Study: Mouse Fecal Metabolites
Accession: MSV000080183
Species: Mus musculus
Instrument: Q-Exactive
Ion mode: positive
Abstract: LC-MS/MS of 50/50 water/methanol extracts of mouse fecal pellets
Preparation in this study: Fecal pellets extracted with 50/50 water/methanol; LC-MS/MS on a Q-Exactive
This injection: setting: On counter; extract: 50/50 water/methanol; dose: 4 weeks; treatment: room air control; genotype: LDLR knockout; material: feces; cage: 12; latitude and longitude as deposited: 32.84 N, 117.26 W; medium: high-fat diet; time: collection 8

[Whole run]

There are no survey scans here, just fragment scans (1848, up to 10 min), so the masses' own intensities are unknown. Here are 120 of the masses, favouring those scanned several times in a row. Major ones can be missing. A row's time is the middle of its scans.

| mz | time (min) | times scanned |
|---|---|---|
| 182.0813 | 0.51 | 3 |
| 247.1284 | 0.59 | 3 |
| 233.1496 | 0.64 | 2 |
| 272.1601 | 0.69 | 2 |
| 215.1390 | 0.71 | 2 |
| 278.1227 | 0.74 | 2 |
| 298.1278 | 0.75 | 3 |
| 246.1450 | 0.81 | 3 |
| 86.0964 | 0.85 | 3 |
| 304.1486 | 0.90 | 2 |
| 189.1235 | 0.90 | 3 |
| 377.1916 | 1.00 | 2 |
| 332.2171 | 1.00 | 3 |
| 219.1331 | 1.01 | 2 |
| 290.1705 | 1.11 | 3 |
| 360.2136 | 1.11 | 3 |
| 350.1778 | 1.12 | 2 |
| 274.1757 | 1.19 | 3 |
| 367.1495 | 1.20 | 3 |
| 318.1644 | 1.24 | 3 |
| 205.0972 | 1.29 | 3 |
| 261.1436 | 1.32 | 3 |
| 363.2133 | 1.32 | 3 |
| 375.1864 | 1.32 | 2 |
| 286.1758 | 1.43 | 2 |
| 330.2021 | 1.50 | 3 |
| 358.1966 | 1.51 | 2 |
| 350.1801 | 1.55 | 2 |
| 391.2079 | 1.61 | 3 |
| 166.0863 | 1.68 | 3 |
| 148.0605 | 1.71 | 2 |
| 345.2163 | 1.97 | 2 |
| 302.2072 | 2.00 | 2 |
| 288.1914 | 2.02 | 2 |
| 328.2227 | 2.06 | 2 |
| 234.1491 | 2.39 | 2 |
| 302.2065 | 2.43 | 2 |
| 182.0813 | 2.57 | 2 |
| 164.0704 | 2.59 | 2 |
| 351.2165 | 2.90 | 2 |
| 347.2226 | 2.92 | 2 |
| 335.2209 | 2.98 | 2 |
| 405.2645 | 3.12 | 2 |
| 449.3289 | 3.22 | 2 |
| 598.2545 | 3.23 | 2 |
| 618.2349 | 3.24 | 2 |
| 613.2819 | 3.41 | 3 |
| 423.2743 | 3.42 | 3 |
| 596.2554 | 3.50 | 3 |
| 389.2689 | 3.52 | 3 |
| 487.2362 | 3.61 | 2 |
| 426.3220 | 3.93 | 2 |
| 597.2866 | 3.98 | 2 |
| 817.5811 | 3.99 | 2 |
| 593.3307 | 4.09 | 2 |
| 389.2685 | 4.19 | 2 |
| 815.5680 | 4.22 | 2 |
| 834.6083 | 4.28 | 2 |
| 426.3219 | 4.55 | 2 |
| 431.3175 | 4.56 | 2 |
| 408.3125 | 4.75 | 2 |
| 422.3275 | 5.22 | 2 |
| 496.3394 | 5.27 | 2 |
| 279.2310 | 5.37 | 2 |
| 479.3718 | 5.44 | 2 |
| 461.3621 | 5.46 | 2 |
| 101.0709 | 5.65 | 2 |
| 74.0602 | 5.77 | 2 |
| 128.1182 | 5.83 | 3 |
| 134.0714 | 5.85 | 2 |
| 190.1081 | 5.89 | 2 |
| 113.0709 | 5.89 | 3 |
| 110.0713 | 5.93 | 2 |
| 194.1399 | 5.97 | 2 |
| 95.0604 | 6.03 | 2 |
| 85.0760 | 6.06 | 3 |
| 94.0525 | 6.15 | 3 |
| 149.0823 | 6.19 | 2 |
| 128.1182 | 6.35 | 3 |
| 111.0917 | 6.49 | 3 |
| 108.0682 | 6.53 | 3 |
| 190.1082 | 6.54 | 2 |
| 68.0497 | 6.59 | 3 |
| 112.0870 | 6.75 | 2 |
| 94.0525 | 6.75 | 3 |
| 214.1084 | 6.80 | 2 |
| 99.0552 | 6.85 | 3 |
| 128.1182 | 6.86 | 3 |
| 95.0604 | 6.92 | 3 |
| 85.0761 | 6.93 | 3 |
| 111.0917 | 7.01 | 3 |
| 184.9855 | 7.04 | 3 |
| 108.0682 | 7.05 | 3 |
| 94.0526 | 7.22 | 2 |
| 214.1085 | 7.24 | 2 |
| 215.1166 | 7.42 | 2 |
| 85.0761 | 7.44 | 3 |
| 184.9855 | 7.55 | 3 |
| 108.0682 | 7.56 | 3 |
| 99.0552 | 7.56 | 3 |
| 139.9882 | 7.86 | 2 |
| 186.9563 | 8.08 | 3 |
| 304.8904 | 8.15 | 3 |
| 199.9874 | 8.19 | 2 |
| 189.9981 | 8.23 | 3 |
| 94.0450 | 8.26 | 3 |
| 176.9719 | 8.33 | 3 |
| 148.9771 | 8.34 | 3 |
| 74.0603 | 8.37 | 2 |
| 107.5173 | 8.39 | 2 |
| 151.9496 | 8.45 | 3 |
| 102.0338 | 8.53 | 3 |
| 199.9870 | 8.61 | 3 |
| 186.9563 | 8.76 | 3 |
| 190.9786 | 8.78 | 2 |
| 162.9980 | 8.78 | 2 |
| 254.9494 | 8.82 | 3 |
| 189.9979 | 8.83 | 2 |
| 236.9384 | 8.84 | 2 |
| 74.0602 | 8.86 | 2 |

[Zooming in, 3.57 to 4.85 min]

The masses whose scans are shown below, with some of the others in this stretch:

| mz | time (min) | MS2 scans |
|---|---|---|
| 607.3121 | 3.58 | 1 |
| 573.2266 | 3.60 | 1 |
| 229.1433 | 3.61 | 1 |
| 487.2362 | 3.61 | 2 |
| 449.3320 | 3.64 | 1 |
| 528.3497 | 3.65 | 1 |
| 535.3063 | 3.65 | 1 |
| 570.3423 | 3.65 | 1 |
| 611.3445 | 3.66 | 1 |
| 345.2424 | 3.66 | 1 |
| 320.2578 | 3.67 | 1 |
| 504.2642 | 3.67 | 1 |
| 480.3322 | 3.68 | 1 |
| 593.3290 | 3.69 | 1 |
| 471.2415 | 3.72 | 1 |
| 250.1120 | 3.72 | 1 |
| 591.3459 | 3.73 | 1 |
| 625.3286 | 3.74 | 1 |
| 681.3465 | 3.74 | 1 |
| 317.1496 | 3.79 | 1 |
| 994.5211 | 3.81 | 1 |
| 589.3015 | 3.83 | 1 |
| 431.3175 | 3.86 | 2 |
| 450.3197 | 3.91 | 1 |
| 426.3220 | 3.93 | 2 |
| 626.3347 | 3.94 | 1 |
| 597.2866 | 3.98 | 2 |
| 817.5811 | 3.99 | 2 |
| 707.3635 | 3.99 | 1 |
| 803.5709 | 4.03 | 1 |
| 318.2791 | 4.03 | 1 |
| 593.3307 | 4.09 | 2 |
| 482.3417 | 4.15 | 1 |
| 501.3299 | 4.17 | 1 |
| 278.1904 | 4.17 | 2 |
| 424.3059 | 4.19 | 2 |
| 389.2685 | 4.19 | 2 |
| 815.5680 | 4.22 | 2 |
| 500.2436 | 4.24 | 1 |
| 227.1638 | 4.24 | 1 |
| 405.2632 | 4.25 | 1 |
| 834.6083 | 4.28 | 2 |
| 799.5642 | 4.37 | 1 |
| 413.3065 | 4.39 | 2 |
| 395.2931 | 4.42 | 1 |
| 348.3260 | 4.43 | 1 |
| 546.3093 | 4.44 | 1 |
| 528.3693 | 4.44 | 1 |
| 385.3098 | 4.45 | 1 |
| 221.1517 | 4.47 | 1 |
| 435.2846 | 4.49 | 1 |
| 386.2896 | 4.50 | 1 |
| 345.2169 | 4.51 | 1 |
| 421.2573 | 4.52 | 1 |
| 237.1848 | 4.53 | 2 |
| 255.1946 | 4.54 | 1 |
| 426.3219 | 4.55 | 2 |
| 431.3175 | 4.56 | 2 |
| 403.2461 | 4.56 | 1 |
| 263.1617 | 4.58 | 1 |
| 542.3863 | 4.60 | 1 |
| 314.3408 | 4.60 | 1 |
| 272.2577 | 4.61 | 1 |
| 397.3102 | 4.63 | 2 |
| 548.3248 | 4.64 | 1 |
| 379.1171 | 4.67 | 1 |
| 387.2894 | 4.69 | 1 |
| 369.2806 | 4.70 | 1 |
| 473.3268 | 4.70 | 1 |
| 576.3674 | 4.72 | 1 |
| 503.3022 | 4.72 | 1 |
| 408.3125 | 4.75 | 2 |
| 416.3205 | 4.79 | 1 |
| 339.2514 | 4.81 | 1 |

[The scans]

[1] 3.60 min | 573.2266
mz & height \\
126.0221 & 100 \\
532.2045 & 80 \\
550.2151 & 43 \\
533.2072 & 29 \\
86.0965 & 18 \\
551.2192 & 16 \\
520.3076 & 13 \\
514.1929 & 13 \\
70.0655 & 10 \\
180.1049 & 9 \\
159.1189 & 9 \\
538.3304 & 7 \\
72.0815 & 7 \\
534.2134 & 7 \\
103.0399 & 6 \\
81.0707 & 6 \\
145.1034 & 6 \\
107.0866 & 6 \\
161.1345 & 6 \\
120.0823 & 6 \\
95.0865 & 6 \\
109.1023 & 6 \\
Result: Small ions: 103.0399 C4H7O3+, 95.0865 C7H11+, 86.0965 C5H12N+, 81.0707 C6H9+, 72.0815 C4H10N+, 70.0655 C4H8N+. Often a marker: 86.0965 (leucine or isoleucine immonium); isomers are possible.

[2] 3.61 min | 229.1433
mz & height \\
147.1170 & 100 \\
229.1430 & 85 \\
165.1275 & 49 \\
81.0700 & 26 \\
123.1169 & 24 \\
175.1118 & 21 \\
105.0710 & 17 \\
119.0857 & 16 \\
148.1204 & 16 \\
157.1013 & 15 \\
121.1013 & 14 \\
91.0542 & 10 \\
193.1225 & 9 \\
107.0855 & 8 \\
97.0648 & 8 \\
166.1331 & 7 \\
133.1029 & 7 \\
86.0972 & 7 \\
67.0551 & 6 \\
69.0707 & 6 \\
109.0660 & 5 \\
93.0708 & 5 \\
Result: Probably FA 12:2;O2, C12H20O4, as [M+H]+. (p = 0.77).
Fragment ions: 67.0551 C5H7+ | 69.0707 C5H9+ | 81.0700 C6H9+ | 91.0542 C7H7+ | 93.0708 C7H9+ | 97.0648 C6H9O+ | 107.0855 C8H11+ | 119.0857 C9H11+ | 121.1013 C9H13+ | 123.1169 C9H15+ | 147.1170 C11H15+ | 157.1013 C12H13+ | 165.1275 C11H17O+ (loss of CH2O2 + H2O) | 175.1118 C12H15O+ (loss of 3 H2O) | 193.1225 C12H17O2+ (loss of 2 H2O) | 229.1430 precursor

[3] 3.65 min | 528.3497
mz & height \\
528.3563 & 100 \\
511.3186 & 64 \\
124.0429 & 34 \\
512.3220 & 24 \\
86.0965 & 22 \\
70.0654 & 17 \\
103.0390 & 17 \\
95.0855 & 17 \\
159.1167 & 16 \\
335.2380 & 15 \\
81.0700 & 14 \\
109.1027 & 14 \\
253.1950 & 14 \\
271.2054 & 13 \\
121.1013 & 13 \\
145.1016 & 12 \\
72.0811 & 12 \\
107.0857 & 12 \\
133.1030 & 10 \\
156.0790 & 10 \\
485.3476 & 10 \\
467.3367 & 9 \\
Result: Small ions: 159.1167 C12H15+, 145.1016 C11H13+, 121.1013 C9H13+, 107.0857 C8H11+, 103.0390 C4H7O3+, 95.0855 C7H11+, 86.0965 C5H12N+, 81.0700 C6H9+, 72.0811 C4H10N+, 70.0654 C4H8N+. Often a marker: 86.0965 (leucine or isoleucine immonium), 70.0654 (proline immonium); isomers are possible.

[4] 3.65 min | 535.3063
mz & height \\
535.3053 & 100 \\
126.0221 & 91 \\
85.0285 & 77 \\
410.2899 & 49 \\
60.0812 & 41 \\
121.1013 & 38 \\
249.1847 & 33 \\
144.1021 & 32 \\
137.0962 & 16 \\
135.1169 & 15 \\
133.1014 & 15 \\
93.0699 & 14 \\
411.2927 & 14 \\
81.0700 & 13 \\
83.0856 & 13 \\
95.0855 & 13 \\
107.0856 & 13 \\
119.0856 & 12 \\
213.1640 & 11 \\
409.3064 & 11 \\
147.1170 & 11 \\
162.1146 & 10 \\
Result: Ion C25H47N2O8S+, likely [M+H]+ of C25H46N2O8S; structure open. (p = 0.83).
Fragment ions: 60.0812 C3H10N+ | 81.0700 C6H9+ | 83.0856 C6H11+ | 85.0285 C4H5O2+ | 93.0699 C7H9+ | 95.0855 C7H11+ | 107.0856 C8H11+ | 119.0856 C9H11+ | 121.1013 C9H13+ | 126.0221 C2H8NO3S+ | 133.1014 C10H13+ | 135.1169 C10H15+ | 137.0962 C9H13O+ | 144.1021 C7H14NO2+ | 147.1170 C11H15+ | 162.1146 C10H14N2+• | 213.1640 C16H21+ | 249.1847 C16H25O2+ | 409.3064 C23H41N2O4+ | 410.2899 C23H40NO5+ | 535.3053 precursor
Possible structures for C25H46N2O8S [M+H]+ (probability): C[N+](C)(C)CC(CC(=O)[O-])OC(=O)CCCCCCCC=CCCCCCC(=O)NCCS(=O)(=O)O (in silico) 18% | something else 82%

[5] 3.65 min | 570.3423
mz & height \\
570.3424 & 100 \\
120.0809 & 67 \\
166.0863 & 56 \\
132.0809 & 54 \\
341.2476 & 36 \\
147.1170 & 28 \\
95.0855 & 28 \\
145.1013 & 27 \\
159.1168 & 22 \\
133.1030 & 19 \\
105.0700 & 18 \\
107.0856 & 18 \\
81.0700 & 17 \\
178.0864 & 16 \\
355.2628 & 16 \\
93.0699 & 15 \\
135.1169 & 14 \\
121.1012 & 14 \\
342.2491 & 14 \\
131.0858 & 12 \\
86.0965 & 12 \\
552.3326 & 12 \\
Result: Candidate ion formulas, none certain: C33H48NO7+, score 0.88. Under C33H48NO7+: fragment formulas: 552.3326 C33H46NO6+, 355.2628 C24H35O2+, 341.2476 C23H33O2+, 178.0864 C10H12NO2+, 166.0863 C9H12NO2+, 159.1168 C12H15+, 147.1170 C11H15+, 145.1013 C11H13+, 135.1169 C10H15+, 132.0809 C9H10N+, 131.0858 C10H11+, 121.1012 C9H13+, 120.0809 C8H10N+, 107.0856 C8H11+, 105.0700 C8H9+, 95.0855 C7H11+, 93.0699 C7H9+, 86.0965 C5H12N+, 81.0700 C6H9+. Mass differences fit H2O to 552.3326.

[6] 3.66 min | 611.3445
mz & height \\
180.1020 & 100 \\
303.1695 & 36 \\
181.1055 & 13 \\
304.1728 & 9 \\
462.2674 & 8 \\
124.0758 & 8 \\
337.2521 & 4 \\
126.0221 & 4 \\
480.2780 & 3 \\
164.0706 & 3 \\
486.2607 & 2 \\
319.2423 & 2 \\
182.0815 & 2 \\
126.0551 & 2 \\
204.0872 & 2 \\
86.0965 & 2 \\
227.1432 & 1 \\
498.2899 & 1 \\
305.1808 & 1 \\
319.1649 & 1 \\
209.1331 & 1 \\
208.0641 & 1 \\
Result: Ion C33H47N4O7+, likely [M+H]+ of C33H46N4O7; structure open. (p = 0.84). Class: Tetrapyrroles and derivatives.
Fragment ions: 124.0758 C7H10NO+ | 180.1020 C10H14NO2+ | 303.1695 C17H23N2O3+

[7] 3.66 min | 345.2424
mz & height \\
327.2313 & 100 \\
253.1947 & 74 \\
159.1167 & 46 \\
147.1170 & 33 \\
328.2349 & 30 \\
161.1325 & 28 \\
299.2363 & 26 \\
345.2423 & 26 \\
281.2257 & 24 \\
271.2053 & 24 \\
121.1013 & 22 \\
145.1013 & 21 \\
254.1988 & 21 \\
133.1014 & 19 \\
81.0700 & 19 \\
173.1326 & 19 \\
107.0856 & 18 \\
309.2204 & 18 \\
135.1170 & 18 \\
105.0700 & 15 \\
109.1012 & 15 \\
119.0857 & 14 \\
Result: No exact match. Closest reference: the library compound, CC1(C(=O)O)CCCC2(C)C1CCC13CC(CCC21)C1(CO)OC31 ([M+H-H2O]+ 317.2111), shifted by +28.0313 (+C2H4). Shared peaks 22, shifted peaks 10. That gives C22H33O3+. The formula is firmer than the structure.
Fragment ions: 81.0700 C6H9+ | 105.0700 C8H9+ | 107.0856 C8H11+ | 109.1012 C8H13+ | 119.0857 C9H11+ | 121.1013 C9H13+ | 133.1014 C10H13+ | 135.1170 C10H15+ | 145.1013 C11H13+ | 147.1170 C11H15+ | 159.1167 C12H15+ | 161.1325 C12H17+ | 173.1326 C13H17+ | 253.1947 C19H25+ (loss of C3H8O3) | 271.2053 C19H27O+ (loss of C3H6O2) | 281.2257 C21H29+ (loss of CH2O2 + H2O) | 299.2363 C21H31O+ (loss of CH2O2) | 309.2204 C22H29O+ (loss of 2 H2O) | 327.2313 C22H31O2+ (loss of H2O) | 345.2423 precursor

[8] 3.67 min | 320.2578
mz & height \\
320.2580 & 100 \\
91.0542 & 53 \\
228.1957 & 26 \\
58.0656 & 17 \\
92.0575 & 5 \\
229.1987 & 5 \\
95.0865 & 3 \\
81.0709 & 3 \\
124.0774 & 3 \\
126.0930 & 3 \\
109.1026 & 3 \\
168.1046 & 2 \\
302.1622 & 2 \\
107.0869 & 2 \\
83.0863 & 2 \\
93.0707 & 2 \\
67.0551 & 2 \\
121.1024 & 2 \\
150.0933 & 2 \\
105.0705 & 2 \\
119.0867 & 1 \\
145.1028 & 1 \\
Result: Ion C20H34NO2+, likely [M]+ of C20H34NO2; structure open. (p = 0.93).
Fragment ions: 58.0656 C3H8N+ | 81.0709 C6H9+ | 83.0863 C6H11+ | 91.0542 C7H7+ | 93.0707 C7H9+ | 95.0865 C7H11+ | 228.1957 C13H26NO2+ (loss of C7H8) | 320.2580 precursor
Possible structures for C20H34NO2 [M]+ (probability): C[N+](C)(CCCCCCCCCCC(=O)O)Cc1ccccc1 (in silico) 17% | something else 83%

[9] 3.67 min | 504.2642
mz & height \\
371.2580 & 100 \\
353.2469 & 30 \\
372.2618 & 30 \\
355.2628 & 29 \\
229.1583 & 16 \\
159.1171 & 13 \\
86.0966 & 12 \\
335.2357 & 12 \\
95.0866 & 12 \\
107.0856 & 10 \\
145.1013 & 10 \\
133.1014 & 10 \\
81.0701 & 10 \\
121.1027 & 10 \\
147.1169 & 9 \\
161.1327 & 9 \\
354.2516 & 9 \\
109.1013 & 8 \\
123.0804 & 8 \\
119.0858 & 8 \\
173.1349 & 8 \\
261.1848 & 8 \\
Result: Tentative composition C24H42NO8S+.

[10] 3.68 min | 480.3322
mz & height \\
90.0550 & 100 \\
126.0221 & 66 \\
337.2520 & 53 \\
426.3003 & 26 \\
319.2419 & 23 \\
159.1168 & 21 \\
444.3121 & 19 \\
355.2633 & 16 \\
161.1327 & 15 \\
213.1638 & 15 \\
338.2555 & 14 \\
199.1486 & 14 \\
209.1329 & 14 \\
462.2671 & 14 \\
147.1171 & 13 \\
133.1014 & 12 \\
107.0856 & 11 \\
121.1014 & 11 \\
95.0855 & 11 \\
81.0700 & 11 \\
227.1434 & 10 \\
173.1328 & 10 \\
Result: Ion C27H46NO6+, likely [M+H]+ of C27H45NO6; structure open. (p = 0.99). Class: Steroids and steroid derivatives.
Fragment ions: 81.0700 C6H9+ | 90.0550 C3H8NO2+ | 95.0855 C7H11+ | 107.0856 C8H11+ | 121.1014 C9H13+ | 133.1014 C10H13+ | 147.1171 C11H15+ | 159.1168 C12H15+ | 161.1327 C12H17+ | 173.1328 C13H17+ | 199.1486 C15H19+ | 209.1329 C16H17+ | 213.1638 C16H21+ | 227.1434 C16H19O+ | 319.2419 C24H31+ | 337.2520 C24H33O+ | 355.2633 C24H35O2+ | 426.3003 C27H40NO3+ (loss of 3 H2O) | 444.3121 C27H42NO4+ (loss of 2 H2O)

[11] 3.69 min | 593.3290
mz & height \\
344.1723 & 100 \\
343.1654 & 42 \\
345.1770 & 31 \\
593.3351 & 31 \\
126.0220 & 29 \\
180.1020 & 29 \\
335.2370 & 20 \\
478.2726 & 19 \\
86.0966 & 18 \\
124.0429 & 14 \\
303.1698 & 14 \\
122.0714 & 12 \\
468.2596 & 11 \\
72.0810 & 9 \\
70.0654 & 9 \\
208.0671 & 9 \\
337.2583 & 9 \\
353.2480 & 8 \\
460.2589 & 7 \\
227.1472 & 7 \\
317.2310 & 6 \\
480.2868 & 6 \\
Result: Ion C33H45N4O6+, likely [M+H]+ of C33H44N4O6; structure open. (p = 0.88).
Fragment ions: 70.0654 C4H8N+ | 72.0810 C4H10N+ | 86.0966 C5H12N+ | 122.0714 C6H8N3+ | 180.1020 C10H14NO2+ | 303.1698 C17H23N2O3+ | 335.2370 C24H31O+ | 343.1654 C19H23N2O4+ | 344.1723 C19H24N2O4+• | 353.2480 C24H33O2+ | 460.2589 C28H34N3O3+ | 468.2596 C27H36N2O5+• | 480.2868 C28H38N3O4+ | 593.3351 precursor
Possible structures for C33H44N4O6 [M+H]+ (probability): Urobilinogen, CCC1=C(C)C(Cc2[nH]c(Cc3[nH]c(CC4NC(=O)C(C)=C4CC)c(C)c3CCC(=O)O)c(CCC(=O)O)c2C)NC1=O 39% | CCC1=C(C)C(Cc2[nH]c(Cc3[nH]c(CC4NC(=O)C(CC)=C4C)c(C)c3CCC(=O)O)c(CCC(=O)O)c2C)NC1=O 7% | CCC=C(C)C(CC1=NC(=Cc2[nH]c(CC3NC(=O)C(C)=C3CC)c(C)c2CCC(=O)O)C(CCC(=O)O)=C1C)NC=O 4% | something else 50%

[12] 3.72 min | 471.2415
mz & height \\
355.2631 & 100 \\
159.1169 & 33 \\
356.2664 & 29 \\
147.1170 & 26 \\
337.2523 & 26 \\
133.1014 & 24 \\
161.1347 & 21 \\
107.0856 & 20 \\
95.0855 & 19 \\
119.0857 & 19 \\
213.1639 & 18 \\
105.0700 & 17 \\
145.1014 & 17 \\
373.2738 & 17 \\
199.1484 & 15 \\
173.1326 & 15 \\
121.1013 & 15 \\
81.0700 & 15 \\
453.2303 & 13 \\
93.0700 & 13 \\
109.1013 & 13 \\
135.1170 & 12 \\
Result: Tentative composition C24H39O7S+. (p = 0.74).
Fragment ions: 81.0700 C6H9+ | 93.0700 C7H9+ | 95.0855 C7H11+ | 105.0700 C8H9+ | 107.0856 C8H11+ | 109.1013 C8H13+ | 119.0857 C9H11+ | 121.1013 C9H13+ | 133.1014 C10H13+ | 135.1170 C10H15+ | 145.1014 C11H13+ | 147.1170 C11H15+ | 159.1169 C12H15+ | 173.1326 C13H17+ | 199.1484 C15H19+ | 213.1639 C16H21+ | 373.2738 C24H37O3+ (loss of H2O4S) | 453.2303 C24H37O6S+ (loss of H2O)

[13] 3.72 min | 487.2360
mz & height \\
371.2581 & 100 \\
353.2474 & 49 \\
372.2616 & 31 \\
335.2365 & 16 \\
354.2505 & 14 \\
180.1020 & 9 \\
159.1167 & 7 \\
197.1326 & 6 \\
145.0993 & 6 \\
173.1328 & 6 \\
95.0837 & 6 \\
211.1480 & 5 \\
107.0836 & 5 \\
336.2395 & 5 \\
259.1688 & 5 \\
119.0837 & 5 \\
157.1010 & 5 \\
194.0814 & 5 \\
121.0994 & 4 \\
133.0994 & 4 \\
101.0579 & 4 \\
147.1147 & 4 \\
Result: Tentative composition C24H39O8S+. This scan alone may not settle the call.

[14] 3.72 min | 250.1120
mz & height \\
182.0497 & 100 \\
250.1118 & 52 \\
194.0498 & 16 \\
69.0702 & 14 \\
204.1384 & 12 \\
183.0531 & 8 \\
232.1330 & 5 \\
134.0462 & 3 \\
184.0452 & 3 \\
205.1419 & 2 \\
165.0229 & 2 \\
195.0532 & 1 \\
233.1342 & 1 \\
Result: [M+H]+ of C11H15N5S; best candidate, uncertain: N-(3-methylbut-2-enyl)-2-methylsulfanyl-7H-purin-6-amine, CSc1nc(NCC=C(C)C)c2[nH]cnc2n1. (p = 0.69).
Fragment ions: 69.0702 C5H9+ | 182.0497 C6H8N5S+ (loss of C5H8) | 194.0498 C7H8N5S+ (loss of C4H8) | 250.1118 precursor
Possible structures for C11H15N5S [M+H]+ (probability): N-(3-methylbut-2-enyl)-2-methylsulfanyl-7H-purin-6-amine, CSc1nc(NCC=C(C)C)c2[nH]cnc2n1 69% | something else 31%

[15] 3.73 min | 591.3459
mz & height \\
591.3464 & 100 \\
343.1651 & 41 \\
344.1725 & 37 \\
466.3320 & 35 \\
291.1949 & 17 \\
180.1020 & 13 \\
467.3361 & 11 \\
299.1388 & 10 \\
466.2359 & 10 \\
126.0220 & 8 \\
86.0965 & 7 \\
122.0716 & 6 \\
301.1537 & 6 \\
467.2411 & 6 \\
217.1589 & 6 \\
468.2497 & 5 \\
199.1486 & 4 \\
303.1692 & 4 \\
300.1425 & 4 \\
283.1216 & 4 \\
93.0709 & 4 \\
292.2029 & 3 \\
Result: Small ions: 93.0709 C7H9+, 86.0965 C5H12N+. Often a marker: 86.0965 (leucine or isoleucine immonium); isomers are possible.

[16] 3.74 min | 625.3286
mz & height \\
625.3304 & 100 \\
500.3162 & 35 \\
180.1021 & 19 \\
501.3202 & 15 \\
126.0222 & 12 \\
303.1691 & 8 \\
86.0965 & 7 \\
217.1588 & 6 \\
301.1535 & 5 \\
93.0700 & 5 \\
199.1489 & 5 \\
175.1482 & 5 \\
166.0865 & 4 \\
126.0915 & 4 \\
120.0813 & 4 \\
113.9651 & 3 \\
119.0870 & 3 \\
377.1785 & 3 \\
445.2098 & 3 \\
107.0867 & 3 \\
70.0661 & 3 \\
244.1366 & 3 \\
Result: Small ions: 120.0813 C8H10N+, 93.0700 C7H9+, 86.0965 C5H12N+, 70.0661 C4H8N+. Often a marker: 86.0965 (leucine or isoleucine immonium); isomers are possible.

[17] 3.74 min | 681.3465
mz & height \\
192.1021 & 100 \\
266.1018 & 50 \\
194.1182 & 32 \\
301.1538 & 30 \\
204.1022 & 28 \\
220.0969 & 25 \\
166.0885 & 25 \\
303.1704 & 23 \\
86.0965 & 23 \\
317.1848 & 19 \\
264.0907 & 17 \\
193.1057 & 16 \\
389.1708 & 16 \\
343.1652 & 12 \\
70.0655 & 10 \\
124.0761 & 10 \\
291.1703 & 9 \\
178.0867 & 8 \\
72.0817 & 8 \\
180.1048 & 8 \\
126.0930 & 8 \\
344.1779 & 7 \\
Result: Small ions: 124.0761 C7H10NO+, 86.0965 C5H12N+, 72.0817 C4H10N+, 70.0655 C4H8N+. Often a marker: 86.0965 (leucine or isoleucine immonium); isomers are possible.

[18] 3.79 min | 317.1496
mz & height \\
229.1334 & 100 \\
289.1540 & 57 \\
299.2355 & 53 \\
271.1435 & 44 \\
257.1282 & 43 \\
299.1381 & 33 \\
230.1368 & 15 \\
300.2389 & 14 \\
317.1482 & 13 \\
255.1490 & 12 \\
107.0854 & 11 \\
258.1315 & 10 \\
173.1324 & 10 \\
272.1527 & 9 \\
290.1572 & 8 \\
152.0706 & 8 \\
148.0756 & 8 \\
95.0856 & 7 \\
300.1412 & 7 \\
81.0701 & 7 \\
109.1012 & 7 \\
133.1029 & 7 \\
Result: Ion C17H21N2O4+, likely [M+H]+ of C17H20N2O4; structure open. (p = 0.74).
Fragment ions: 81.0701 C6H9+ | 95.0856 C7H11+ | 107.0854 C8H11+ | 109.1012 C8H13+ | 148.0756 C9H10NO+ | 152.0706 C8H10NO2+ | 173.1324 C13H17+ | 229.1334 C14H17N2O+ (loss of C3H4O3) | 255.1490 C16H19N2O+ (loss of CH2O3) | 257.1282 C15H17N2O2+ (loss of C2H4O2) | 271.1435 C16H19N2O2+ (loss of CH2O2) | 289.1540 C16H21N2O3+ (loss of CO) | 299.1381 C17H19N2O3+ (loss of H2O) | 317.1482 precursor

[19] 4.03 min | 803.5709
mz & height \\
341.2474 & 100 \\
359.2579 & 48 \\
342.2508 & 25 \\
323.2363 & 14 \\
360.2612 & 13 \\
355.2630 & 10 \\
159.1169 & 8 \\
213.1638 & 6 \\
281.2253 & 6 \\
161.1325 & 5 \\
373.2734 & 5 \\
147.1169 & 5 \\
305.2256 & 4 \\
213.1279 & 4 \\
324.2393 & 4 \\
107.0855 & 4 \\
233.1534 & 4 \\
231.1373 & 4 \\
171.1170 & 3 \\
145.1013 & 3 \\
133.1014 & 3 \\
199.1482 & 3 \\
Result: Small ions: 161.1325 C12H17+, 159.1169 C12H15+, 147.1169 C11H15+.

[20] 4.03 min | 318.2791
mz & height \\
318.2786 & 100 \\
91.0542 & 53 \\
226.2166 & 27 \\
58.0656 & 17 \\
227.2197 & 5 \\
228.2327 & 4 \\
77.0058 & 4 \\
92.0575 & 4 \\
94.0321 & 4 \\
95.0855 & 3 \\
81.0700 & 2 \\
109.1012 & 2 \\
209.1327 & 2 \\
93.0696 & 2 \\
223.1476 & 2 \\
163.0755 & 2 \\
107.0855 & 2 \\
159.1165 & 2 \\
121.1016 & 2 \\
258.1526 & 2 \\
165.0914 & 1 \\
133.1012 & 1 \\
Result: Ion C21H36NO+, likely [M]+ of C21H36NO; structure open. (p = 0.90). Class: Benzene and substituted derivatives.
Fragment ions: 58.0656 C3H8N+ | 81.0700 C6H9+ | 91.0542 C7H7+ | 95.0855 C7H11+ | 109.1012 C8H13+ | 226.2166 C14H28NO+ (loss of C7H8) | 228.2327 C14H30NO+ (loss of C7H6) | 318.2786 precursor
Possible structures for C21H36NO [M]+ (probability): CC(=O)CCCCCCCCCC[N+](C)(C)Cc1ccccc1 (in silico) 23% | something else 77%

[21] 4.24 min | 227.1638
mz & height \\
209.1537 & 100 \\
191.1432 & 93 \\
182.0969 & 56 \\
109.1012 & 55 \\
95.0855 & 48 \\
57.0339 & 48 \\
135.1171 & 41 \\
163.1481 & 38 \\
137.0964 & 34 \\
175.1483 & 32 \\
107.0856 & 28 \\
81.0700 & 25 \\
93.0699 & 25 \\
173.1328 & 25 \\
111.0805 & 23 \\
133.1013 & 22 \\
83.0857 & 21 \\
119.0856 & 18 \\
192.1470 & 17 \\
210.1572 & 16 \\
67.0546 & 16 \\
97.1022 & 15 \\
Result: Ion C13H23O3+, likely [M+H]+ of C13H22O3; structure open. (p = 0.82).
Fragment ions: 57.0339 C3H5O+ | 67.0546 C5H7+ | 81.0700 C6H9+ | 83.0857 C6H11+ | 93.0699 C7H9+ | 95.0855 C7H11+ | 97.1022 C7H13+ | 107.0856 C8H11+ | 109.1012 C8H13+ | 111.0805 C7H11O+ | 119.0856 C9H11+ | 133.1013 C10H13+ | 135.1171 C10H15+ (loss of C3H8O3) | 137.0964 C9H13O+ (loss of C4H10O2) | 163.1481 C12H19+ (loss of CH2O2 + H2O) | 173.1328 C13H17+ (loss of 3 H2O) | 191.1432 C13H19O+ (loss of 2 H2O) | 209.1537 C13H21O2+ (loss of H2O)

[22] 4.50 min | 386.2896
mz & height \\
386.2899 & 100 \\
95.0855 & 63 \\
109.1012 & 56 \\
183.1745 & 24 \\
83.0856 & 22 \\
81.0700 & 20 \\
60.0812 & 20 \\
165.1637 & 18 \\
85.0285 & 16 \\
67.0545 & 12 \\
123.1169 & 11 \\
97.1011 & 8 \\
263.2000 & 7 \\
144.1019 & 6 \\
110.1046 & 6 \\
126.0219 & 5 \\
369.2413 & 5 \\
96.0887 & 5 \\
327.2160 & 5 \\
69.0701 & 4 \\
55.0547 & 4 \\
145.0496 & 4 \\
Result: Ion C21H40NO5+, likely [M+H]+ of C21H39NO5; structure open. (p = 0.83).
Fragment ions: 55.0547 C4H7+ | 60.0812 C3H10N+ | 67.0545 C5H7+ | 69.0701 C5H9+ | 81.0700 C6H9+ | 83.0856 C6H11+ | 85.0285 C4H5O2+ | 95.0855 C7H11+ | 97.1011 C7H13+ | 109.1012 C8H13+ | 123.1169 C9H15+ | 144.1019 C7H14NO2+ | 145.0496 C6H9O4+ | 165.1637 C12H21+ | 183.1745 C12H23O+ | 327.2160 C18H31O5+ (loss of C3H9N) | 386.2899 precursor

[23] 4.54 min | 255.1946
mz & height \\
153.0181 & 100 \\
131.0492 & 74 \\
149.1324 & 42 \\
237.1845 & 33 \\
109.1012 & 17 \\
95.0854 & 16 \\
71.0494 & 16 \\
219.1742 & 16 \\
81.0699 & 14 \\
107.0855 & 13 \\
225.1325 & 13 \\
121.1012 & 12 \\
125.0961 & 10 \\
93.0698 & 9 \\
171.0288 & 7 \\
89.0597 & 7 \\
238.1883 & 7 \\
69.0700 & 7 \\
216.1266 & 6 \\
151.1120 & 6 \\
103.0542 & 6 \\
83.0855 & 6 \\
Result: Tentative composition C15H27O3+.

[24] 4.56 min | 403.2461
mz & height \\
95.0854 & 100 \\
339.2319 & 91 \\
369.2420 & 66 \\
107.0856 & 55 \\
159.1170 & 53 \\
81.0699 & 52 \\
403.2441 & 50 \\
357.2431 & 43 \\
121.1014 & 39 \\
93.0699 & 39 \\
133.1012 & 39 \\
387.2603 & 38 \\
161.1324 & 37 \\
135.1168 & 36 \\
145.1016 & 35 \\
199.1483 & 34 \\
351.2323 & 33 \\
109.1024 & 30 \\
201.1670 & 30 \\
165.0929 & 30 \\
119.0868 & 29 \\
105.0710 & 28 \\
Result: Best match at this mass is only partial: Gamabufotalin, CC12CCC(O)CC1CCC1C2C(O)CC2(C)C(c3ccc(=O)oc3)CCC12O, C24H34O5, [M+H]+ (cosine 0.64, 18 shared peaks). Candidate ion formulas, none certain: C24H35O5+, score 0.77. If right, neutral C24H34O5, [M+H]+. Under C24H35O5+: fragments: 357.2431 C23H33O3+, 339.2319 C23H31O2+, 199.1483 C15H19+, 161.1324 C12H17+, 159.1170 C12H15+, 145.1016 C11H13+, 135.1168 C10H15+, 133.1012 C10H13+, 121.1014 C9H13+, 107.0856 C8H11+, 95.0854 C7H11+, 93.0699 C7H9+, 81.0699 C6H9+. Mass differences fit CH2O2 + H2O to 339.2319.

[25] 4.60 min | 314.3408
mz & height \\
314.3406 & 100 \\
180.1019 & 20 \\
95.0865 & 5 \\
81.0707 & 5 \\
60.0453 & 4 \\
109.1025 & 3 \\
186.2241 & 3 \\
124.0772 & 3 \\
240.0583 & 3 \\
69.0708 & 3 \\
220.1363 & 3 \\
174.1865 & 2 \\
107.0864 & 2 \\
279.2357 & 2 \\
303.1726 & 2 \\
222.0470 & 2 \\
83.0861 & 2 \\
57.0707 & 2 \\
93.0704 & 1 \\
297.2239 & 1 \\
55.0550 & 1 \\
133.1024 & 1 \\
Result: Small ions: 107.0864 C8H11+, 95.0865 C7H11+, 93.0704 C7H9+, 83.0861 C6H11+, 81.0707 C6H9+, 69.0708 C5H9+, 60.0453 C2H6NO+, 57.0707 C4H9+, 55.0550 C4H7+.

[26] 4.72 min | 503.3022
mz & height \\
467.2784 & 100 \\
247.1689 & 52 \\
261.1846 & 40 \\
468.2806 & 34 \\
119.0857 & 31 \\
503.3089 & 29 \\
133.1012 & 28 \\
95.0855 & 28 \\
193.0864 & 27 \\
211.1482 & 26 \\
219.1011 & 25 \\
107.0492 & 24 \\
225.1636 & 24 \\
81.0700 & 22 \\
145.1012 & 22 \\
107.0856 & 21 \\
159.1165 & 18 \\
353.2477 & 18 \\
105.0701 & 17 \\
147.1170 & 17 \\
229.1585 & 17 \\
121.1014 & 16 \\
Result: Candidate ion formulas, none certain: C29H43O7+, score 0.26. Small ions: 159.1165 C12H15+, 147.1170 C11H15+, 145.1012 C11H13+, 133.1012 C10H13+, 121.1014 C9H13+, 119.0857 C9H11+, 107.0856 C8H11+, 105.0701 C8H9+, 95.0855 C7H11+, 81.0700 C6H9+.

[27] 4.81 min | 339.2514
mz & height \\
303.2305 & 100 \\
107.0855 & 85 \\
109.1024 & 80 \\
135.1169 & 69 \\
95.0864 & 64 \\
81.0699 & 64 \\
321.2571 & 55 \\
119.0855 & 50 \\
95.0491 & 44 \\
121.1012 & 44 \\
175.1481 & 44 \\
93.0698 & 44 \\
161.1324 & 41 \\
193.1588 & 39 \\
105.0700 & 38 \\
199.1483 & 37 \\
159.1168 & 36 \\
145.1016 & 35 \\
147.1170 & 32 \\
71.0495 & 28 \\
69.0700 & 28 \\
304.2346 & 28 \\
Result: Ion C20H35O4+, likely [M+H]+ of C20H34O4; structure open. (p = 0.79).
Fragment ions: 69.0700 C5H9+ | 71.0495 C4H7O+ | 81.0699 C6H9+ | 93.0698 C7H9+ | 95.0491 C6H7O+ | 95.0864 C7H11+ | 105.0700 C8H9+ | 107.0855 C8H11+ | 119.0855 C9H11+ | 121.1012 C9H13+ | 135.1169 C10H15+ | 145.1016 C11H13+ | 147.1170 C11H15+ | 159.1168 C12H15+ | 161.1324 C12H17+ | 175.1481 C13H19+ | 193.1588 C13H21O+ | 303.2305 C20H31O2+ (loss of 2 H2O)

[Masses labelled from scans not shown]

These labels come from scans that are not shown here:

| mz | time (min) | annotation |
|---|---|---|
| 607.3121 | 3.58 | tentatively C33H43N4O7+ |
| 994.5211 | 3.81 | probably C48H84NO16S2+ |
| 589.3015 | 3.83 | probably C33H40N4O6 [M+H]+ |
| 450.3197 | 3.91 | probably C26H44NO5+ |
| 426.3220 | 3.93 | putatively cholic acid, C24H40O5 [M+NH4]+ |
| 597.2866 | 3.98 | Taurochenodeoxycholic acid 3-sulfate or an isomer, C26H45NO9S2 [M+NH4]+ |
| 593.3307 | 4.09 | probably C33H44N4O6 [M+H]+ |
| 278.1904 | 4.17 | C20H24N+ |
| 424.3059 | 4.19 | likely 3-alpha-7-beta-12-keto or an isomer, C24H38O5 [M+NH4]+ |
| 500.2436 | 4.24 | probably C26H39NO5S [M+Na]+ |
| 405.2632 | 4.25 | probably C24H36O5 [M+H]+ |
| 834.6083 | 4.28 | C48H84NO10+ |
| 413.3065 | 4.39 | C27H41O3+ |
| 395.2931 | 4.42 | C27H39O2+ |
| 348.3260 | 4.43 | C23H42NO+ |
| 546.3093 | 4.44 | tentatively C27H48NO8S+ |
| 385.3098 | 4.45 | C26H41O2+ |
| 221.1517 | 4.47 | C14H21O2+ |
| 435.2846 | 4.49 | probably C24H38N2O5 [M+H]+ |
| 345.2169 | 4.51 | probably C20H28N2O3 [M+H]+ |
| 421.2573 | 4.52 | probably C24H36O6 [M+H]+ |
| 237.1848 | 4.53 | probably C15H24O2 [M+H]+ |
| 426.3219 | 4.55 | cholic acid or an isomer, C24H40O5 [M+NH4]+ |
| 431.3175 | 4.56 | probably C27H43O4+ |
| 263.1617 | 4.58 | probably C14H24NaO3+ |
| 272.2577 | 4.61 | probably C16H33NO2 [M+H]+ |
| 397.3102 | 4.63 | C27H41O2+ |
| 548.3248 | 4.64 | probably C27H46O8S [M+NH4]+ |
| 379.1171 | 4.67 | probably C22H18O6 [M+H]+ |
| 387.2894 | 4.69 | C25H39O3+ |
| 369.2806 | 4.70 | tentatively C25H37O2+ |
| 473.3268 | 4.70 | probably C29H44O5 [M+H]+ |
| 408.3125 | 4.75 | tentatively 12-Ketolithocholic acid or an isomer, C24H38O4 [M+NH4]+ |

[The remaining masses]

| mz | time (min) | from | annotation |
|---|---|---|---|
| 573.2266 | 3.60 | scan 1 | no label |
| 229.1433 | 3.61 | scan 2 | likely FA 12:2;O2, C12H20O4 [M+H]+ |
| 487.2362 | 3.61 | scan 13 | tentatively C24H39O8S+ |
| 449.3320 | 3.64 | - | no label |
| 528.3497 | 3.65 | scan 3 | no label |
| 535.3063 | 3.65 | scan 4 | probably C25H46N2O8S [M+H]+ |
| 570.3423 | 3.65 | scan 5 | no label |
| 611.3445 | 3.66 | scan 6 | probably C33H46N4O7 [M+H]+ |
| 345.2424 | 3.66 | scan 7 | C22H33O3+ |
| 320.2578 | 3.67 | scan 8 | probably C20H34NO2 [M]+ |
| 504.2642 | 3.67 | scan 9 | tentatively C24H42NO8S+ |
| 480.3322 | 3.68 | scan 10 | probably C27H45NO6 [M+H]+ |
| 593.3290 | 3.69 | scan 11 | probably C33H44N4O6 [M+H]+ |
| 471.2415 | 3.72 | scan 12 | tentatively C24H39O7S+ |
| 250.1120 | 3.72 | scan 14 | tentatively N-(3-methylbut-2-enyl)-2-methylsulfanyl-7H-purin-6-amine, C11H15N5S [M+H]+ |
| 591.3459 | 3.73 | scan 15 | no label |
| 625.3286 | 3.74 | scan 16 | no label |
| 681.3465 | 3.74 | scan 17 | no label |
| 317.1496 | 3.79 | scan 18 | probably C17H20N2O4 [M+H]+ |
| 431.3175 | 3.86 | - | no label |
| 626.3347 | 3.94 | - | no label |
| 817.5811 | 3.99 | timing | probably [2M+H]+ of the molecule that gives 426.3220 (putatively cholic acid) |
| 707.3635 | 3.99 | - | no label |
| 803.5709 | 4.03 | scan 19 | no label |
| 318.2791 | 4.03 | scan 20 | probably C21H36NO [M]+ |
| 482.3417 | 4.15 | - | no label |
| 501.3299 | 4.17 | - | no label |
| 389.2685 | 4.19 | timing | probably [M+H-H2O]+ of the molecule that gives 424.3059 (likely 3-alpha-7-beta-12-keto or an isomer) |
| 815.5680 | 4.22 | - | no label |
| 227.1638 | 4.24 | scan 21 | probably C13H22O3 [M+H]+ |
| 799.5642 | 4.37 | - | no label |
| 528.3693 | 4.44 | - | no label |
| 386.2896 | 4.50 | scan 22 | probably C21H39NO5 [M+H]+ |
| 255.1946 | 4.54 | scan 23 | tentatively C15H27O3+ |
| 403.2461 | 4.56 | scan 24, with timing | probably [M+H-H2O]+ of the molecule that gives 421.2573 (C24H36O6) |
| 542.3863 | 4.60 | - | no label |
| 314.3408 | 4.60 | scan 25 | no label |
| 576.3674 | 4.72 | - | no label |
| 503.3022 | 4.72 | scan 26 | no label |
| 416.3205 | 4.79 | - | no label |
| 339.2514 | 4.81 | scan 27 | probably C20H34O4 [M+H]+ |

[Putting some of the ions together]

- At 3.93 min, 2 masses probably come from one molecule, putatively cholic acid (C24H40O5): 426.3220 [M+NH4]+ and 817.5811 [2M+H]+.
- At 4.19 min, 2 masses probably come from one molecule, likely 3-alpha-7-beta-12-keto or an isomer (C24H38O5): 424.3059 [M+NH4]+ and 389.2685 [M+H-H2O]+.
- At 4.52 min, 2 masses probably come from one molecule, C24H36O6: 421.2573 [M+H]+ and 403.2461 [M+H-H2O]+.